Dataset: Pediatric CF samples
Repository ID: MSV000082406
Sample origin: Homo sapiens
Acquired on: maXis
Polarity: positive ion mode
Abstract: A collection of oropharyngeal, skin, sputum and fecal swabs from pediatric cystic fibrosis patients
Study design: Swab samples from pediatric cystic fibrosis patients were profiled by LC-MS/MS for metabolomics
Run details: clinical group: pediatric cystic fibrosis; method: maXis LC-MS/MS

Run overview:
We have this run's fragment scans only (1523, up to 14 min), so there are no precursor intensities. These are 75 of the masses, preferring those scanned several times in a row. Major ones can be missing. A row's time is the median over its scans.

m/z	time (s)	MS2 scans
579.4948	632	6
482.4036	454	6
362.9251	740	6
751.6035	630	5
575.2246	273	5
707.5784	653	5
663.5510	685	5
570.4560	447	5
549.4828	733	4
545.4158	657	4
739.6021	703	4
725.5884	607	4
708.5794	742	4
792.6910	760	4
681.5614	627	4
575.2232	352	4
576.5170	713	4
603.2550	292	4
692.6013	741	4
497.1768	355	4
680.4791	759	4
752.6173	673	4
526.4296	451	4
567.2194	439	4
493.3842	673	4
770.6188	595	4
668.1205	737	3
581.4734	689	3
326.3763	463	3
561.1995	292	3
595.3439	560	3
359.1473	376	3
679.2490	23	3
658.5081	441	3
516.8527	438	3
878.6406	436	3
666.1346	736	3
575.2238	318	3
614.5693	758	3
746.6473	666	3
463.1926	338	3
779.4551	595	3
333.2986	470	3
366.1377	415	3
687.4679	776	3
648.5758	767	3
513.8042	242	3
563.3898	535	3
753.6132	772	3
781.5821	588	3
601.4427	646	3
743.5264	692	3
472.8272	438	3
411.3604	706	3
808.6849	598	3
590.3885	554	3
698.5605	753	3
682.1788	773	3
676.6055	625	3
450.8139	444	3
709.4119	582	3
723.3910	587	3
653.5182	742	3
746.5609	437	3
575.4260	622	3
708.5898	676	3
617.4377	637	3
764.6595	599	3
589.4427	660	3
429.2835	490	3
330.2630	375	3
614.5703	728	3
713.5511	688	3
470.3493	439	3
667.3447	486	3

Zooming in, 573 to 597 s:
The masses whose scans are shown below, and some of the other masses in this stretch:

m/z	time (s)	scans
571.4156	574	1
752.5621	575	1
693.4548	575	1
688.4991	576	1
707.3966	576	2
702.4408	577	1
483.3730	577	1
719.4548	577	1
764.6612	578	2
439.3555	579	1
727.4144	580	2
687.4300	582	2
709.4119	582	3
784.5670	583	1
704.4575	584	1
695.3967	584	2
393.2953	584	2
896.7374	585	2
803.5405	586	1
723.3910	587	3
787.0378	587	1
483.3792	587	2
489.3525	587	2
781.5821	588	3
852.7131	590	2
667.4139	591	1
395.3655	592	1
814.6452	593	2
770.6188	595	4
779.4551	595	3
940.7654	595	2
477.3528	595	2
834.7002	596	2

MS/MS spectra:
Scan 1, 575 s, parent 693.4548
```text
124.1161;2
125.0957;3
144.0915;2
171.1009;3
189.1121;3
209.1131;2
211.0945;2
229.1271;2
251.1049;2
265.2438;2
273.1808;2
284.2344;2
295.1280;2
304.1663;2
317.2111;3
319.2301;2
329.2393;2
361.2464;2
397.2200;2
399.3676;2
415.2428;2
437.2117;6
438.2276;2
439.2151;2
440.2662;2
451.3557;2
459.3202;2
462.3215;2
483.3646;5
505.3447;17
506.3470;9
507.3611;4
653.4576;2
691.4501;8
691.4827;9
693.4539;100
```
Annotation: Ion formula C37H66NaO10+; adduct and structure open. This scan alone may not settle the call.

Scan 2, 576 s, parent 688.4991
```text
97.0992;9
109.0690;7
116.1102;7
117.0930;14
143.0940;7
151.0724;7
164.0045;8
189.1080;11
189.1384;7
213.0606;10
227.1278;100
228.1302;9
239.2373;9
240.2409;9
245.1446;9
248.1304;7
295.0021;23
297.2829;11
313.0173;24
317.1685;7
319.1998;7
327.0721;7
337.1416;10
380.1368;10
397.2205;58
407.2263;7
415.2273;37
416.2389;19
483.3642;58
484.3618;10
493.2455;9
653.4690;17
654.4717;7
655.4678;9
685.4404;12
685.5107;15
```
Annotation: Ion formula C37H70NO10+; adduct and structure open. This scan alone may not settle the call.

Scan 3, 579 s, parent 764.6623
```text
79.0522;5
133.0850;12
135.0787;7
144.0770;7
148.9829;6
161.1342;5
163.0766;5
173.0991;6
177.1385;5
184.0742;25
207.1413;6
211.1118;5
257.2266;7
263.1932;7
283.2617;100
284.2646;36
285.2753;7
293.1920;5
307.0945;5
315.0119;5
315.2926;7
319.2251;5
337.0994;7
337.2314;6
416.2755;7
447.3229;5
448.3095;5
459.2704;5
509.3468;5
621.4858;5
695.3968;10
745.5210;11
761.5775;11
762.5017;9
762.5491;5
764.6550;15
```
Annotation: Best ion formula, uncertain: C43H90NO9+. This scan alone may not settle the call.
Peak assignments:
  211.1118 C15H15O+
  257.2266 C19H29+
  283.2617 C18H35O2+
  319.2251 C20H31O3+
  764.6550 C43H90NO9+ (precursor)

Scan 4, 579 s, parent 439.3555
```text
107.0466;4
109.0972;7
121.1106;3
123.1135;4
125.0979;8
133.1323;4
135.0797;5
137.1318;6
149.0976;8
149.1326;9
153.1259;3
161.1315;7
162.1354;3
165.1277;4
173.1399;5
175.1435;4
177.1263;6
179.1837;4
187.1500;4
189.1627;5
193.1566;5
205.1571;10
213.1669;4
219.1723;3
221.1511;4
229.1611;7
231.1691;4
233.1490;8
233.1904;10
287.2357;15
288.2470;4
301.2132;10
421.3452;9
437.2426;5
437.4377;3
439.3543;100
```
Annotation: Ion formula C30H47O2+; adduct and structure open.

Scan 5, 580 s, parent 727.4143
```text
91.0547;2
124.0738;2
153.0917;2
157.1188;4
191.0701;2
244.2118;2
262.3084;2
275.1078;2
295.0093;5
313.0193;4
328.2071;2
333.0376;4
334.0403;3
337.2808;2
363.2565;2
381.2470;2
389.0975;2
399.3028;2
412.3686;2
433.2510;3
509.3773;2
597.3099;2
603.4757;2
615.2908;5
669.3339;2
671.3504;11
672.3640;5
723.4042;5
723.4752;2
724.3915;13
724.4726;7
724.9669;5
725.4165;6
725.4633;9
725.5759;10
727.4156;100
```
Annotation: Mass differences fit C4H8 to 671.3504. Small ions: 91.0547 C7H7+.

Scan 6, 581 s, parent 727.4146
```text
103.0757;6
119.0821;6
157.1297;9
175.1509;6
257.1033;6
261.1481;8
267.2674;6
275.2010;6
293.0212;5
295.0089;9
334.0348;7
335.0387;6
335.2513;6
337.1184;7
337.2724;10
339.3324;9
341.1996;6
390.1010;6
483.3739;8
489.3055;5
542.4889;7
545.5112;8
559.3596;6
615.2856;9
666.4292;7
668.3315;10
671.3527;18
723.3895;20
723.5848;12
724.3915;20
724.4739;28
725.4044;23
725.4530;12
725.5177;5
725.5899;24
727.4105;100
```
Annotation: Mass differences fit C4H8 to 671.3527. Small ions: 103.0757 C5H11O2+.

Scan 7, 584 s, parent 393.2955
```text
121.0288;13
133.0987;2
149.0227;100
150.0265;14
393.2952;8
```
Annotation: Best ion formula, uncertain: C22H42NaO4+. This scan alone may not settle the call.

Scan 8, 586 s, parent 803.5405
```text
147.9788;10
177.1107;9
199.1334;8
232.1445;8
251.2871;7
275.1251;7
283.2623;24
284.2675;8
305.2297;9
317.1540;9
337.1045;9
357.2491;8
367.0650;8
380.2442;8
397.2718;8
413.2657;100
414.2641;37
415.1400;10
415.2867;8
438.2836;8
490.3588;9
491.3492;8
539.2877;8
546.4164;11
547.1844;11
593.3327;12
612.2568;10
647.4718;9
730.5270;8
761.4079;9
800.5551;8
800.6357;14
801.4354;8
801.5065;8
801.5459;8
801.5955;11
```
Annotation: Best ion formula, uncertain: C48H76NaO8+.
Peak assignments:
  275.1251 C14H20NaO4+
  283.2623 C18H35O2+
  305.2297 C16H33O5+
  317.1540 C22H21O2+

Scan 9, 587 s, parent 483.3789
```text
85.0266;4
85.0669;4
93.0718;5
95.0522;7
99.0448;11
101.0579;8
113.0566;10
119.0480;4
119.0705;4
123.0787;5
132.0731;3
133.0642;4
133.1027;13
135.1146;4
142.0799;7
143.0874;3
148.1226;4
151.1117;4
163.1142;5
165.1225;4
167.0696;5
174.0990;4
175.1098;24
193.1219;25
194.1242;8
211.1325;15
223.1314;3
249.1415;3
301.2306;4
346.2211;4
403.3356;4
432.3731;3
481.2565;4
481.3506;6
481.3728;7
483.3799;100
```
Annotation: Best ion formula, uncertain: C30H52NaO3+. This scan alone may not settle the call.
Peak assignments:
  85.0266 C2H6NaO2+
  99.0448 C5H7O2+
  113.0566 C4H10NaO2+
  119.0480 C8H7O+
  119.0705 C5H11O3+
  123.0787 C6H12NaO+
  133.0642 C9H9O+
  151.1117 C10H15O+
  167.0696 C9H11O3+
  175.1098 C10H16NaO+
  193.1219 C12H17O2+
  211.1325 C12H19O3+
  223.1314 C13H19O3+
Candidates for C30H52O3 [M+Na]+, with the chance of each:
  Protopanaxadiol, CC(C)=CCCC(C)(O)C1CCC2(C)C1C(O)CC1C3(C)CCC(O)C(C)(C)C3CCC12C (0.16)
  Panaxadiol, CC1(C)CCCC(C)(C2CCC3(C)C2C(O)CC2C4(C)CCC(O)C(C)(C)C4CCC23C)O1 (0.05)
  none of these (0.79)

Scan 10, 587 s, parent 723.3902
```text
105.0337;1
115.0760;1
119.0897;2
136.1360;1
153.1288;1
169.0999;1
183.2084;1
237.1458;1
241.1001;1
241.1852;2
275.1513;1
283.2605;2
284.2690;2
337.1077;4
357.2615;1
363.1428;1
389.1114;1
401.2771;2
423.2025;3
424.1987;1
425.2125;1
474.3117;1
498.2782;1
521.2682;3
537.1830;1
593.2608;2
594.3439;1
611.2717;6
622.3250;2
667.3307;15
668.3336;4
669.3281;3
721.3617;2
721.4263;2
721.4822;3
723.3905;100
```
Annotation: Ion C41H52FN8OS+; neutral C41H51FN8OS, RDBE 20; structure open.
Peak assignments:
  105.0337 C7H5O+
  169.0999 C13H13+
  237.1458 C10H17N6O+
  241.1001 C19H13+
  283.2605 C14H31N6+
  284.2690 C16H34N3O+
  337.1077 C21H13N4O+
  401.2771 C20H33N8O+
  537.1830 C30H26FN6OS+ loss of C11H26N2
  593.2608 C33H34FN8S+ loss of C8H18O
  611.2717 C33H36FN8OS+ loss of C8H16
  667.3307 C37H44FN8OS+ loss of C4H8
  723.3905 C41H52FN8OS+ (precursor)

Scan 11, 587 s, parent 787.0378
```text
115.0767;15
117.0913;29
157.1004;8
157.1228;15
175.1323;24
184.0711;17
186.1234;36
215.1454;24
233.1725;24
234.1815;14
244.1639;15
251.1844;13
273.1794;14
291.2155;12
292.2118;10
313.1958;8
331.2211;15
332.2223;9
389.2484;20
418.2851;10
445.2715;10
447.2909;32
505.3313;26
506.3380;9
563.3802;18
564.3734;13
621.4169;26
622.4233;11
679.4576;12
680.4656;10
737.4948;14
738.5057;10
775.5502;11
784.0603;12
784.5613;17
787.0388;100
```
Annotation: Small ions: 157.1004 C12H13+, 117.0913 C6H13O2+.

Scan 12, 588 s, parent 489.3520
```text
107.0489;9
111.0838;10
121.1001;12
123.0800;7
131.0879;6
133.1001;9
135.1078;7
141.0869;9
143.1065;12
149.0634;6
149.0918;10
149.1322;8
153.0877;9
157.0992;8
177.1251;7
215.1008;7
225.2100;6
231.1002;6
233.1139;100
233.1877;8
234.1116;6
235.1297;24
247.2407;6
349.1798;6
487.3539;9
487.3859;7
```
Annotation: Best ion formula, uncertain: C28H50NaO5+. This scan alone may not settle the call.
Peak assignments:
  107.0489 C7H7O+
  121.1001 C9H13+
  123.0800 C8H11O+
  133.1001 C10H13+
  143.1065 C8H15O2+
  149.1322 C11H17+
  153.0877 C7H14NaO2+
  177.1251 C10H18NaO+
  233.1139 C12H18NaO3+
  233.1877 C14H26NaO+
  235.1297 C12H20NaO3+
  247.2407 C18H31+

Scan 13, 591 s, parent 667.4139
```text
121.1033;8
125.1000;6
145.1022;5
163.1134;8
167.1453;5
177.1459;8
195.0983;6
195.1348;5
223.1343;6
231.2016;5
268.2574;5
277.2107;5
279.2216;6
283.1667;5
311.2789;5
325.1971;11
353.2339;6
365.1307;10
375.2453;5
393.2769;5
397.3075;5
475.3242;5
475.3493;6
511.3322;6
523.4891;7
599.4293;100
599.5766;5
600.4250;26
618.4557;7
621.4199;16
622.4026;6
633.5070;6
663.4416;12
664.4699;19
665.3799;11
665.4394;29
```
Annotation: Best ion formula, uncertain: C38H60NaO8+. This scan alone may not settle the call.

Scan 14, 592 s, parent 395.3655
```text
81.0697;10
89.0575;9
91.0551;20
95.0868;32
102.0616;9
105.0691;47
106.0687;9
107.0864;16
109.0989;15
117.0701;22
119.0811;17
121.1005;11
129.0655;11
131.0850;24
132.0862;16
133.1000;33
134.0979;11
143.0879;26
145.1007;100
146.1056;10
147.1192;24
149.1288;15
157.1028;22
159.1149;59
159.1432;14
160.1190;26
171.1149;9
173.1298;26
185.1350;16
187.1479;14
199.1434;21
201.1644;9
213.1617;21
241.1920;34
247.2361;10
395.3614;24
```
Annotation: Best ion formula, uncertain: C29H47+. This scan alone may not settle the call.

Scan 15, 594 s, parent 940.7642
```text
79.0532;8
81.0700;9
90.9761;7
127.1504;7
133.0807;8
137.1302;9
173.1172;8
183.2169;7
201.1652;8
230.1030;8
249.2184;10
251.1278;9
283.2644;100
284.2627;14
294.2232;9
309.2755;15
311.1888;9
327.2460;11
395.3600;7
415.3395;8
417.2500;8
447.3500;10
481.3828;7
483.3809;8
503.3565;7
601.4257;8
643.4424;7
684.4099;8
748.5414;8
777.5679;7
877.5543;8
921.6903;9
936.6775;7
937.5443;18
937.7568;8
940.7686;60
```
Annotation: Small ions: 173.1172 C9H17O3+, 81.0700 C6H9+, 79.0532 C6H7+.

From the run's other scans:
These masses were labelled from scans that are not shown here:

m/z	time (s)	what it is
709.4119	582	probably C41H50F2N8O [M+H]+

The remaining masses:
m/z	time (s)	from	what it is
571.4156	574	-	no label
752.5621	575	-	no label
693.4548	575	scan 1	probably C37H66NaO10+
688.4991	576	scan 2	probably C37H70NO10+
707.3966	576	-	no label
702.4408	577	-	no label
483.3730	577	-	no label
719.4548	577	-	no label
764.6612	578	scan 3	tentatively C43H90NO9+, in a PEG-type series, so probably a contaminant
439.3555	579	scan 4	probably C30H47O2+
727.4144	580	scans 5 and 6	no label
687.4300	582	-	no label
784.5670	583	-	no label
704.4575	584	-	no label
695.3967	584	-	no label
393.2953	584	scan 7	tentatively C22H42NaO4+
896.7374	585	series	probably a PEG-type polymer or detergent, one of a series 44.026 Da apart in neutral mass
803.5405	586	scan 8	tentatively C48H76NaO8+
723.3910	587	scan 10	C41H52FN8OS+
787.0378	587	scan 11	no label
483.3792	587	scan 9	tentatively C30H52NaO3+
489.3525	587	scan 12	tentatively C28H50NaO5+
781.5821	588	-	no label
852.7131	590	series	probably a PEG-type polymer or detergent, one of a series 44.026 Da apart in neutral mass
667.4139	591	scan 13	tentatively C38H60NaO8+
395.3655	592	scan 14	tentatively C29H47+
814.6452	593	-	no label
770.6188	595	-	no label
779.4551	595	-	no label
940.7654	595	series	probably a PEG-type polymer or detergent, one of a series 44.026 Da apart in neutral mass
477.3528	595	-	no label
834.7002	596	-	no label